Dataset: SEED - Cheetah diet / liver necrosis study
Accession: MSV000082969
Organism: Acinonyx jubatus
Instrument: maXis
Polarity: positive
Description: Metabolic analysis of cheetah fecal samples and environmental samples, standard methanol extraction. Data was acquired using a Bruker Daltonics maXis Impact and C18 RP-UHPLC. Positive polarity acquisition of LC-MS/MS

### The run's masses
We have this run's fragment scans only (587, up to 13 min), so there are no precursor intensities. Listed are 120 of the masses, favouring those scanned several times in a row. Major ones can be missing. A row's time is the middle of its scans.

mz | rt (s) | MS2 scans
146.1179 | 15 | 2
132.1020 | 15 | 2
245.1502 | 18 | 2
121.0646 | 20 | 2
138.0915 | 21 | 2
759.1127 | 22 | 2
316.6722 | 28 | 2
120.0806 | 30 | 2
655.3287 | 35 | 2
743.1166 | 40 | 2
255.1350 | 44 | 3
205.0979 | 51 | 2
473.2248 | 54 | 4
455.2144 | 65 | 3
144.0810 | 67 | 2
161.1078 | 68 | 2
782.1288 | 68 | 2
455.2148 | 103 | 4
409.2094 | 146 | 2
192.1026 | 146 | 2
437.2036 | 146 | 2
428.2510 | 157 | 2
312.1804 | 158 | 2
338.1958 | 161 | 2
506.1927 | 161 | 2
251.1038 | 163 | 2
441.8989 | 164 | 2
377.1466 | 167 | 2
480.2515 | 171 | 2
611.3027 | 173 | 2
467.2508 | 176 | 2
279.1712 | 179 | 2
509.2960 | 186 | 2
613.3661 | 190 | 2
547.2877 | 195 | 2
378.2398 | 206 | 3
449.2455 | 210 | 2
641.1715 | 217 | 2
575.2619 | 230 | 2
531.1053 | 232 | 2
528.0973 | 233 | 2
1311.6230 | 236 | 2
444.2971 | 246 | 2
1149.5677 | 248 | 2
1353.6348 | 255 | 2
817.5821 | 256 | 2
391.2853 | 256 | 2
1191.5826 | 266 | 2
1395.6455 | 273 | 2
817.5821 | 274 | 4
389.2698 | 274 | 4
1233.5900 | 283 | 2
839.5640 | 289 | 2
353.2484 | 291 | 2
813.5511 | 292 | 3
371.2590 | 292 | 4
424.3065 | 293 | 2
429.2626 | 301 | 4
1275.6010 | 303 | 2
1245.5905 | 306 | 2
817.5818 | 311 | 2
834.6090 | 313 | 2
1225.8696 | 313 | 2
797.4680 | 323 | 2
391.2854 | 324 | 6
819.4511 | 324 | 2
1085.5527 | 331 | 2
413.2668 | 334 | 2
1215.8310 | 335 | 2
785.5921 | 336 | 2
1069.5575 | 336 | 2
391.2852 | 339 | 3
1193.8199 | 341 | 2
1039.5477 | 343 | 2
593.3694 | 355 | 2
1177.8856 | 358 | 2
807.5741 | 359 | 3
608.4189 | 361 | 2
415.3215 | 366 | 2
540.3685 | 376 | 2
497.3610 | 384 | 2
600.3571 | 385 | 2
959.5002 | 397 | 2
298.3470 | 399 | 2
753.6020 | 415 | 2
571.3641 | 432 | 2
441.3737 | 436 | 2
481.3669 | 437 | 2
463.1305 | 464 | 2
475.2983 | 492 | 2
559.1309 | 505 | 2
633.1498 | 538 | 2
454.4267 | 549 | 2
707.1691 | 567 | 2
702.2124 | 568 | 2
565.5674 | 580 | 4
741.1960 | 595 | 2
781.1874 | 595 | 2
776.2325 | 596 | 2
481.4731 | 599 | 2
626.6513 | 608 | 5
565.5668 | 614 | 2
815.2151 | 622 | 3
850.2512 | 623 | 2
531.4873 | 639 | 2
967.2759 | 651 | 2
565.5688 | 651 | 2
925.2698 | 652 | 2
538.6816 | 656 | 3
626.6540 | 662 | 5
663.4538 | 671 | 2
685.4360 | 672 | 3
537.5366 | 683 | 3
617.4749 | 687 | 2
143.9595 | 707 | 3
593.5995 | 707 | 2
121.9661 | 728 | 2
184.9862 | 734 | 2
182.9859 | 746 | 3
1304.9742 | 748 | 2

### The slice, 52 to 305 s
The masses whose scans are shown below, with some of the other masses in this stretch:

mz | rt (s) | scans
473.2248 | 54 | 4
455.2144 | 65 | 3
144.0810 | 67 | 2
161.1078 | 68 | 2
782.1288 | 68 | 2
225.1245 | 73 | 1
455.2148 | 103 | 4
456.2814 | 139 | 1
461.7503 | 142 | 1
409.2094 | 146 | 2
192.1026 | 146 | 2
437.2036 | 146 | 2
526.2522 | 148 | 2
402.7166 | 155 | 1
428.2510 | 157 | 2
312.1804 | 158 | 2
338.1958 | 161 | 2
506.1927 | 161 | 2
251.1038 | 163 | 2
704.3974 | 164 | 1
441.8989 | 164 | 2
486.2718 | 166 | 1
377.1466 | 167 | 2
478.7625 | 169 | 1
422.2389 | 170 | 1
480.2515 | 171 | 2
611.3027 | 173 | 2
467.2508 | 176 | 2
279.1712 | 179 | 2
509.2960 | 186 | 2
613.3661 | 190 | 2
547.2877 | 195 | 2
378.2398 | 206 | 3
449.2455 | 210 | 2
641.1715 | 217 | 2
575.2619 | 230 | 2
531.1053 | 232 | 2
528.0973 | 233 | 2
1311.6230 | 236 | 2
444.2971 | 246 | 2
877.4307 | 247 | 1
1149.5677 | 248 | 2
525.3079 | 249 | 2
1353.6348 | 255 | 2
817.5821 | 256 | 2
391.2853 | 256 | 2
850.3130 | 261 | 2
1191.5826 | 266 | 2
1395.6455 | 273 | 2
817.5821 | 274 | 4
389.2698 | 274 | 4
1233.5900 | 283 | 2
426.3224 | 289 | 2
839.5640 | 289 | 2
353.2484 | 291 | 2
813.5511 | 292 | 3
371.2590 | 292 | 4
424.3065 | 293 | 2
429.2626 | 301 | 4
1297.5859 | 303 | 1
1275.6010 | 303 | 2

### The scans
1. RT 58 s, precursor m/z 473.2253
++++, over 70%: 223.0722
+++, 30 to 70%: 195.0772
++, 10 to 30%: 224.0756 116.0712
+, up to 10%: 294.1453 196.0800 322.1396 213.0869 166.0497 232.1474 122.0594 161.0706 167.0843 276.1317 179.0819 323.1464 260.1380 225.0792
Ion formula probably C20H33N4O9+. This ion alone may not settle the call. (p = 0.55).
Peak formulas, by exact mass:
  116.0712: C5H10NO2+
  166.0497: C8H8NO3+
  195.0772: C9H11N2O3+
  213.0869: C9H13N2O4+
  223.0722: C10H11N2O4+
  294.1453: C14H20N3O4+
  322.1396: C15H20N3O5+

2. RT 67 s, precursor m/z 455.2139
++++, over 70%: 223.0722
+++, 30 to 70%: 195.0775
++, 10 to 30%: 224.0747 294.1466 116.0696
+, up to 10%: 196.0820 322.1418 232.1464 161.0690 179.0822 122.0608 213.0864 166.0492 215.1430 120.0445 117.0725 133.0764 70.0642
Ion formula probably C20H31N4O8+. The call may need more than this one scan. (p = 0.63).
Peak formulas, by exact mass:
  195.0775: C9H11N2O3+
  223.0722: C10H11N2O4+

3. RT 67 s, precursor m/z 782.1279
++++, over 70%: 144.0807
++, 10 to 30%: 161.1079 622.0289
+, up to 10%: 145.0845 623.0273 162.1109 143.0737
Fragments with one fitting formula: 161.1079 C10H13N2+, 144.0807 C10H10N+. No confident formula. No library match.

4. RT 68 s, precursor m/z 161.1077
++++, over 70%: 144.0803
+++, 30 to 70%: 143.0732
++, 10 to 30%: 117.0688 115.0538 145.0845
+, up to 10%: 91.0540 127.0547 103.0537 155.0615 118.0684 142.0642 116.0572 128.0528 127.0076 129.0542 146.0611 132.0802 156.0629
Likely Tryptamine, NCCc1c[nH]c2ccccc12 (C10H12N2, [M+H]+). (p = 0.83). Likely class: Indoles and derivatives.
Peak formulas, by exact mass:
  91.0540: C7H7+ (loss of C3H6N2)
  103.0537: C8H7+ (loss of C2H6N2)
  115.0538: C9H7+ (loss of CH6N2)
  143.0732: C10H9N+•
  144.0803: C10H10N+ (loss of NH3)
Ranked candidates for C10H12N2 [M+H]+:
  Tryptamine, NCCc1c[nH]c2ccccc12: 0.83
  none of these: 0.17

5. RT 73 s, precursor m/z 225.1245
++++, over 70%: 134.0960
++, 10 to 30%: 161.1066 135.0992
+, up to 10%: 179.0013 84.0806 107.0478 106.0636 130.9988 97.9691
Ion formula probably C11H17N2O3+. (p = 0.63).
Peak formulas, by exact mass:
  84.0806: C5H10N+
  134.0960: C9H12N+ (loss of C2H5NO3)
  161.1066: C10H13N2+ (loss of CH2O2 + H2O)

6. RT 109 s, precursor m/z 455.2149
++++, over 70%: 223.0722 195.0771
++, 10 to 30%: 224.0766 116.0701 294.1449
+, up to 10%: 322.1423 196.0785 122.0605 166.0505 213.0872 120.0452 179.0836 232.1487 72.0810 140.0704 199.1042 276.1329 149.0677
Fragments with one fitting formula: 122.0605 C7H8NO+, 116.0701 C5H10NO2+. No confident formula. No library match.

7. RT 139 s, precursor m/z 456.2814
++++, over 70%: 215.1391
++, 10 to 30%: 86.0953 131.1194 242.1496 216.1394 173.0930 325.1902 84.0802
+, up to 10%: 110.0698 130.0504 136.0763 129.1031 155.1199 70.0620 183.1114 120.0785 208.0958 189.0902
Ion formula probably C21H38N5O6+. (p = 0.56).
Peak formulas, by exact mass:
  84.0802: C5H10N+
  129.1031: C6H13N2O+
  130.0504: C5H8NO3+
  136.0763: C8H10NO+
  173.0930: C7H13N2O3+
  215.1391: C10H19N2O3+
  216.1394: C14H18NO+
  242.1496: C11H20N3O3+
Ranked candidates for C21H37N5O6 [M+H]+:
  Gln-Leu-Val-Pro, CC(C)CC(NC(=O)C(N)CCC(N)=O)C(=O)NC(C(=O)N1CCCC1C(=O)O)C(C)C: 0.08
  CC(C)CC(N)C(=O)NCC(=O)NC(C)C(=O)N1CCCC1C(=O)NC(C(=O)O)C(C)C (in silico): 0.06
  none of these: 0.86

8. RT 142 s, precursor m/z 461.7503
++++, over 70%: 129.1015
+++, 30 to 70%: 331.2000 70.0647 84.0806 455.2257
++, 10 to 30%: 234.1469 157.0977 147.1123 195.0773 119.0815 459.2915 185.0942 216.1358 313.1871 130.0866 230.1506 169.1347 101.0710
Fragments with one fitting formula: 169.1347 C9H17N2O+, 147.1123 C6H15N2O2+, 130.0866 C6H12NO2+, 119.0815 C4H11N2O2+, 101.0710 C4H9N2O+, 84.0806 C5H10N+, 70.0647 C4H8N+. No confident formula. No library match.

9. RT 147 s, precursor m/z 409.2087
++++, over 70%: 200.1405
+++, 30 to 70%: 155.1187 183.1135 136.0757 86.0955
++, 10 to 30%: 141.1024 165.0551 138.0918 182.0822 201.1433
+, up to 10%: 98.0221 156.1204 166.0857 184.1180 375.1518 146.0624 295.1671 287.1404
[M+H]+ of C19H28N4O6; a weak lead is Asn-Leu-Tyr, CC(C)CC(NC(=O)C(N)CC(N)=O)C(=O)NC(Cc1ccc(O)cc1)C(=O)O or something close to it. (p = 0.52). Likely class: Polypeptides.
Peak formulas, by exact mass:
  136.0757: C8H10NO+
  138.0918: C8H12NO+
  141.1024: C7H13N2O+
  155.1187: C8H15N2O+
  165.0551: C9H9O3+
  166.0857: C9H12NO2+
  182.0822: C9H12NO3+
  183.1135: C9H15N2O2+
  200.1405: C9H18N3O2+
  287.1404: C16H19N2O3+
  295.1671: C15H23N2O4+
Ranked candidates for C19H28N4O6 [M+H]+:
  Asn-Leu-Tyr, CC(C)CC(NC(=O)C(N)CC(N)=O)C(=O)NC(Cc1ccc(O)cc1)C(=O)O: 0.42
  Asn-Ile-Tyr, CCC(C)C(NC(=O)C(N)CC(N)=O)C(=O)NC(Cc1ccc(O)cc1)C(=O)O: 0.10
  none of these: 0.48

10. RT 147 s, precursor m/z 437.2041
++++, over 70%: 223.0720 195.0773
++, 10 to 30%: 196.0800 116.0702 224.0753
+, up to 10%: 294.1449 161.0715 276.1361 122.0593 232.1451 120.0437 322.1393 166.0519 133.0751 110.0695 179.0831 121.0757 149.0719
Ion formula probably C20H29N4O7+. (p = 0.58).
Peak formulas, by exact mass:
  116.0702: C5H10NO2+
  195.0773: C9H11N2O3+
  223.0720: C10H11N2O4+
  294.1449: C14H20N3O4+

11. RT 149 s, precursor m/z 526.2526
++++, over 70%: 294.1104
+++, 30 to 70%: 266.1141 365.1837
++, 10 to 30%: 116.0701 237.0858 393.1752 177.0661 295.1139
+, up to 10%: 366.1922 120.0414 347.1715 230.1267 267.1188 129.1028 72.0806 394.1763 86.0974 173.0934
Fragments with one fitting formula: 129.1028 C6H13N2O+, 116.0701 C5H10NO2+, 86.0974 C5H12N+, 72.0806 C4H10N+. No confident formula. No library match.

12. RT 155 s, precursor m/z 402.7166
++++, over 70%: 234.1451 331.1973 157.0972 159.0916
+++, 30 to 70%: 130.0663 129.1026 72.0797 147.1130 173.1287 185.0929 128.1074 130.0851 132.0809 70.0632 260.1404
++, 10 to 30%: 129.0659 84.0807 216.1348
Fragments with one fitting formula: 159.0916 C10H11N2+, 147.1130 C6H15N2O2+, 132.0809 C9H10N+, 130.0663 C9H8N+, 129.1026 C6H13N2O+, 129.0659 C5H9N2O2+, 128.1074 C7H14NO+, 84.0807 C5H10N+. No confident formula. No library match.

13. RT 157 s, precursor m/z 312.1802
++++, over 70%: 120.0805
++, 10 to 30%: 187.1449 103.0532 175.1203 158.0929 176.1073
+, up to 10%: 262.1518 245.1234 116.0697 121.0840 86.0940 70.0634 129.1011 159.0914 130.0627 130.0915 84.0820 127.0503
Fragments with one fitting formula: 159.0914 C10H11N2+, 120.0805 C8H10N+. Tentative formulas, best first: C16H26NO5+ 0.08. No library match.

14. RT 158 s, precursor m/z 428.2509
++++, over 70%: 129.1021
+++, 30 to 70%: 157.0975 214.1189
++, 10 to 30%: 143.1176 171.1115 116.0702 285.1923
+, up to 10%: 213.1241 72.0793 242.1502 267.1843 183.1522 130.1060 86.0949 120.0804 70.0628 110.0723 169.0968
[M+H]+ of C19H33N5O6; a weak lead is CC(C)C(NC(=O)CN)C(=O)NCC(=O)NC(C(=O)N1CCCC1C(=O)O)C(C)C or something close to it. (p = 0.59).
Peak formulas, by exact mass:
  110.0723: C5H8N3+
  116.0702: C5H10NO2+
  120.0804: C8H10N+
  129.1021: C6H13N2O+
  143.1176: C7H15N2O+
  157.0975: C7H13N2O2+
  169.0968: C8H13N2O2+
  213.1241: C10H17N2O3+
  214.1189: C9H16N3O3+
  242.1502: C11H20N3O3+
  285.1923: C13H25N4O3+

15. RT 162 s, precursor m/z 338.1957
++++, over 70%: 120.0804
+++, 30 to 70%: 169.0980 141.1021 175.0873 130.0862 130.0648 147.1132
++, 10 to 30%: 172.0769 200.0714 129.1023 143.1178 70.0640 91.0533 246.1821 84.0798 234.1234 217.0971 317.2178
Fragments with one fitting formula: 130.0648 C9H8N+, 120.0804 C8H10N+. No confident formula. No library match.

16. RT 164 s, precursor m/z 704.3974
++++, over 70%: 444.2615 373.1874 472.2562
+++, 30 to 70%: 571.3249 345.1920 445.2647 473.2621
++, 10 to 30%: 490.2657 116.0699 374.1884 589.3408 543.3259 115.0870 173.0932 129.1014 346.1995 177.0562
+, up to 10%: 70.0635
Fragments with one fitting formula: 116.0699 C5H10NO2+, 115.0870 C5H11N2O+. No confident formula. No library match.

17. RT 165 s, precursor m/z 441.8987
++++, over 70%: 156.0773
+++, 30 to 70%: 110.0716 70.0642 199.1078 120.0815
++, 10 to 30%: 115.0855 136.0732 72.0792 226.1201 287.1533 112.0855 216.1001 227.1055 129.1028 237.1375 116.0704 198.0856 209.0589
Fragments with one fitting formula: 129.1028 C6H13N2O+, 120.0815 C8H10N+, 116.0704 C5H10NO2+. No confident formula. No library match.

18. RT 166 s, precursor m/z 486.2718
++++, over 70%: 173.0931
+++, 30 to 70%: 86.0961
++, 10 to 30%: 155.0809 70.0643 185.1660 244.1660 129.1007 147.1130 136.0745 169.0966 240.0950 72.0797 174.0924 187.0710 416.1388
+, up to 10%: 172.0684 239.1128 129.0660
Fragments with one fitting formula: 147.1130 C6H15N2O2+, 129.0660 C5H9N2O2+, 86.0961 C5H12N+, 70.0643 C4H8N+. No confident formula. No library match.

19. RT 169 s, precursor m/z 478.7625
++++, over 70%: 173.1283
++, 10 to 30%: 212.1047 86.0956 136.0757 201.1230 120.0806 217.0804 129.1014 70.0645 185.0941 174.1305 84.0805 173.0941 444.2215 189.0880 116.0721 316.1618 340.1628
Fragments with one fitting formula: 120.0806 C8H10N+, 84.0805 C5H10N+, 70.0645 C4H8N+. No confident formula. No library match.

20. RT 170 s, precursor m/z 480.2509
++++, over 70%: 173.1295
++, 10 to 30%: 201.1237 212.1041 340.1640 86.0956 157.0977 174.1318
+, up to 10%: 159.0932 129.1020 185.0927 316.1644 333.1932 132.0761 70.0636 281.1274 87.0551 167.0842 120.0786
Fragments with one fitting formula: 87.0551 C3H7N2O+, 86.0956 C5H12N+. No confident formula. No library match.

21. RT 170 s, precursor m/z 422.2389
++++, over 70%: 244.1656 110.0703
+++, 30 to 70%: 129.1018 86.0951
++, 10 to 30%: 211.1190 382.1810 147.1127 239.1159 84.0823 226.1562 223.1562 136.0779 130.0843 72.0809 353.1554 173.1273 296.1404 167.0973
Fragments with one fitting formula: 147.1127 C6H15N2O2+, 72.0809 C4H10N+. No confident formula. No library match.

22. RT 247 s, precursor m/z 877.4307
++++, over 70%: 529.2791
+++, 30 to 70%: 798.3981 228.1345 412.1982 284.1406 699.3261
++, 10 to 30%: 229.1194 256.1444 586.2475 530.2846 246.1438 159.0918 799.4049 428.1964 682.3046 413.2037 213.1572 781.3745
Fragments with one fitting formula: 159.0918 C10H11N2+. No confident formula. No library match.

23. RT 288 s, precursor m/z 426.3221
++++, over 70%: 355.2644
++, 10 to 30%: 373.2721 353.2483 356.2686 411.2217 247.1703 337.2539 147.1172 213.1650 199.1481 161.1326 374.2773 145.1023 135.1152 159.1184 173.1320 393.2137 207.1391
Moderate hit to cholic acid, CC(CCC(=O)O)C1CCC2C3C(O)CC4CC(O)CCC4(C)C3CC(O)C12C; C24H40O5 as [M+NH4]+. The formula is firmer than the structure.
Peak formulas, by exact mass:
  145.1023: C11H13+
  147.1172: C11H15+
  161.1326: C12H17+
  173.1320: C13H17+
  199.1481: C15H19+
  207.1391: C13H19O2+
  213.1650: C16H21+
  337.2539: C24H33O+
  355.2644: C24H35O2+
  373.2721: C24H37O3+ (loss of 2 H2O + NH3)

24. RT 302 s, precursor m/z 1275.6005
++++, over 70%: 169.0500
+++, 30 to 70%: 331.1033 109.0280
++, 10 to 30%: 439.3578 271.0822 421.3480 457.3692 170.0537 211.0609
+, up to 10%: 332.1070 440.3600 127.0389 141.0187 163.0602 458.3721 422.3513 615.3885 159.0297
Likely Soyasaponin Af, CC(=O)OCC1OC(OC2C(O)COC(OC3C(O)C(C)(C)CC4C5=CCC6C7(C)CCC(OC8OC(C(=O)O)C(O)C(O)C8OC8OC(CO)C(O)C(O)C8O)C(C)(CO)C7CCC6(C)C5(C)CCC43C)C2O)C(OC(C)=O)C(OC(C)=O)C1OC(C)=O or a close isomer (C61H94O28, [M+H]+). (p = 0.78). Likely class: Organooxygen compounds.
Peak formulas, by exact mass:
  109.0280: C6H5O2+
  127.0389: C6H7O3+
  141.0187: C6H5O4+
  163.0602: C6H11O5+
  169.0500: C8H9O4+
  211.0609: C10H11O5+
  271.0822: C12H15O7+
  331.1033: C14H19O9+
  421.3480: C30H45O+
  439.3578: C30H47O2+
  457.3692: C30H49O3+

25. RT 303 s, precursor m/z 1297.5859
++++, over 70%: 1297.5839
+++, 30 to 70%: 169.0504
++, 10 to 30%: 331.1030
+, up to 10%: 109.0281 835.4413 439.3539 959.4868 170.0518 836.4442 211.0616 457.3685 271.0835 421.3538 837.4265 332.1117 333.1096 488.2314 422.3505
Appears at about the same time as scan 24, and the two masses fit one molecule, C61H94O28, as [M+H]+ there and [M+Na]+ here. [M+Na]+ of C61H94O28; a weak lead is Soyasaponin Af, CC(=O)OCC1OC(OC2C(O)COC(OC3C(O)C(C)(C)CC4C5=CCC6C7(C)CCC(OC8OC(C(=O)O)C(O)C(O)C8OC8OC(CO)C(O)C(O)C8O)C(C)(CO)C7CCC6(C)C5(C)CCC43C)C2O)C(OC(C)=O)C(OC(C)=O)C1OC(C)=O or something close to it. (p = 0.70).
Peak formulas, by exact mass:
  109.0281: C6H5O2+
  169.0504: C8H9O4+
  211.0616: C10H11O5+
  331.1030: C14H19O9+
  421.3538: C23H49O6+
  439.3539: C28H48NaO2+
  835.4413: C42H68NaO15+
  836.4442: C40H68O18+•
  1297.5839: C61H94NaO28+ precursor

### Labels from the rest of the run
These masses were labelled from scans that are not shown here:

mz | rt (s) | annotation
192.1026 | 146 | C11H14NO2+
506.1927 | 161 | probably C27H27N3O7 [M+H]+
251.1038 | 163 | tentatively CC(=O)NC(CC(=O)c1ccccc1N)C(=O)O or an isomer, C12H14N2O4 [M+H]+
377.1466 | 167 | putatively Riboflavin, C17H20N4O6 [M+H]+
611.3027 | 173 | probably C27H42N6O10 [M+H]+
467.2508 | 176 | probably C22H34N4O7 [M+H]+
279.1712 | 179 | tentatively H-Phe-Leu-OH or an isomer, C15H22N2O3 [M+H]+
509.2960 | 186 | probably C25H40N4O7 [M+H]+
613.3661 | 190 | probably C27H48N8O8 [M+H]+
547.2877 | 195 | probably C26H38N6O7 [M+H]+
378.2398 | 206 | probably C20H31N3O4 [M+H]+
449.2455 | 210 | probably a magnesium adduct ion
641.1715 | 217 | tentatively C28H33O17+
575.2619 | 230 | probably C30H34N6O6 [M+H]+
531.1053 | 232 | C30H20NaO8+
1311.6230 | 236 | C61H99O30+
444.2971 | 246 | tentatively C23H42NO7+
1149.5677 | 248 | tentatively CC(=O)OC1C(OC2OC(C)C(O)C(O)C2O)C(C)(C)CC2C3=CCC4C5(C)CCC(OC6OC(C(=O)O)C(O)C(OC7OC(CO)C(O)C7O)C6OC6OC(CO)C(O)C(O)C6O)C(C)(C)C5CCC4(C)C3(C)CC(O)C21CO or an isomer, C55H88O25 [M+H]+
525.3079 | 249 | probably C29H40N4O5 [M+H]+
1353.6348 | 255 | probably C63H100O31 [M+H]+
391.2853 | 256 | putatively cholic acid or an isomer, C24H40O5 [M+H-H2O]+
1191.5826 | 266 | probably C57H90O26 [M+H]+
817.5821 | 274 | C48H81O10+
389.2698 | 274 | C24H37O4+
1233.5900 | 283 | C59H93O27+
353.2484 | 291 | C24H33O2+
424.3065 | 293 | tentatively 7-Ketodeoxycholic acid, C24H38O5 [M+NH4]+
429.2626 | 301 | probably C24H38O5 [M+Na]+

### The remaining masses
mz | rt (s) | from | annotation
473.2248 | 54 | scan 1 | tentatively C20H33N4O9+
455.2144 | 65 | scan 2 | tentatively C20H31N4O8+
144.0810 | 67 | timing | probably [M+H-NH3]+ of the molecule that gives 161.1078 (likely Tryptamine)
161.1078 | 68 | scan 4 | likely Tryptamine, C10H12N2 [M+H]+
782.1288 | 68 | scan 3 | unknown
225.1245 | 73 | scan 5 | tentatively C11H17N2O3+
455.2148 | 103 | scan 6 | unknown
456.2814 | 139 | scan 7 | tentatively C21H38N5O6+
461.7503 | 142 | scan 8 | unknown
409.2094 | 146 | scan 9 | tentatively Asn-Leu-Tyr or an isomer, C19H28N4O6 [M+H]+
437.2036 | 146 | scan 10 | tentatively C20H29N4O7+
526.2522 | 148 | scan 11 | unknown
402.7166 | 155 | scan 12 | unknown
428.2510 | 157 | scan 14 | tentatively CC(C)C(NC(=O)CN)C(=O)NCC(=O)NC(C(=O)N1CCCC1C(=O)O)C(C)C or an isomer, C19H33N5O6 [M+H]+
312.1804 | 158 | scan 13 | unknown
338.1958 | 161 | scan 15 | unknown
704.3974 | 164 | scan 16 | unknown
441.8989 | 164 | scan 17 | unknown
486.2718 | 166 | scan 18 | unknown
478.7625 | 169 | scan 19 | unknown
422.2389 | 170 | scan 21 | unknown
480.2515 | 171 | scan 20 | unknown
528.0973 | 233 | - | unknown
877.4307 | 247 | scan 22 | unknown
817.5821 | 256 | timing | probably [2M+H]+ of the molecule that gives 391.2853 (putatively cholic acid or an isomer)
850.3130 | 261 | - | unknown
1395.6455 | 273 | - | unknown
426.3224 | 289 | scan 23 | tentatively cholic acid or an isomer, C24H40O5 [M+NH4]+
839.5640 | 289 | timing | probably [2M+Na]+ of the molecule that gives 426.3224 (tentatively cholic acid or an isomer)
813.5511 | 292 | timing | probably [2M+H]+ of the molecule that gives 424.3065 (tentatively 7-Ketodeoxycholic acid)
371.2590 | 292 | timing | probably [M+H-2H2O]+ of the molecule that gives 424.3065 (tentatively 7-Ketodeoxycholic acid)
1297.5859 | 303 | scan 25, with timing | probably [M+Na]+ of the molecule that gives 1275.6010 (likely Soyasaponin Af or an isomer)
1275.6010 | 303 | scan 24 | likely Soyasaponin Af or an isomer, C61H94O28 [M+H]+

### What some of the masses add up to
- At 68 s, 2 masses probably come from one molecule, likely Tryptamine (C10H12N2): 161.1078 [M+H]+ and 144.0810 [M+H-NH3]+.
- At 256 s, 2 masses probably come from one molecule, putatively cholic acid or an isomer (C24H40O5): 391.2853 [M+H-H2O]+ and 817.5821 [2M+H]+.
- At 289 s, 2 masses probably come from one molecule, tentatively cholic acid or an isomer (C24H40O5): 426.3224 [M+NH4]+ and 839.5640 [2M+Na]+.
- At 293 s, 3 masses probably come from one molecule, tentatively 7-Ketodeoxycholic acid (C24H38O5): 424.3065 [M+NH4]+, 371.2590 [M+H-2H2O]+ and 813.5511 [2M+H]+.
- At 303 s, 2 masses probably come from one molecule, likely Soyasaponin Af or an isomer (C61H94O28): 1275.6010 [M+H]+ and 1297.5859 [M+Na]+.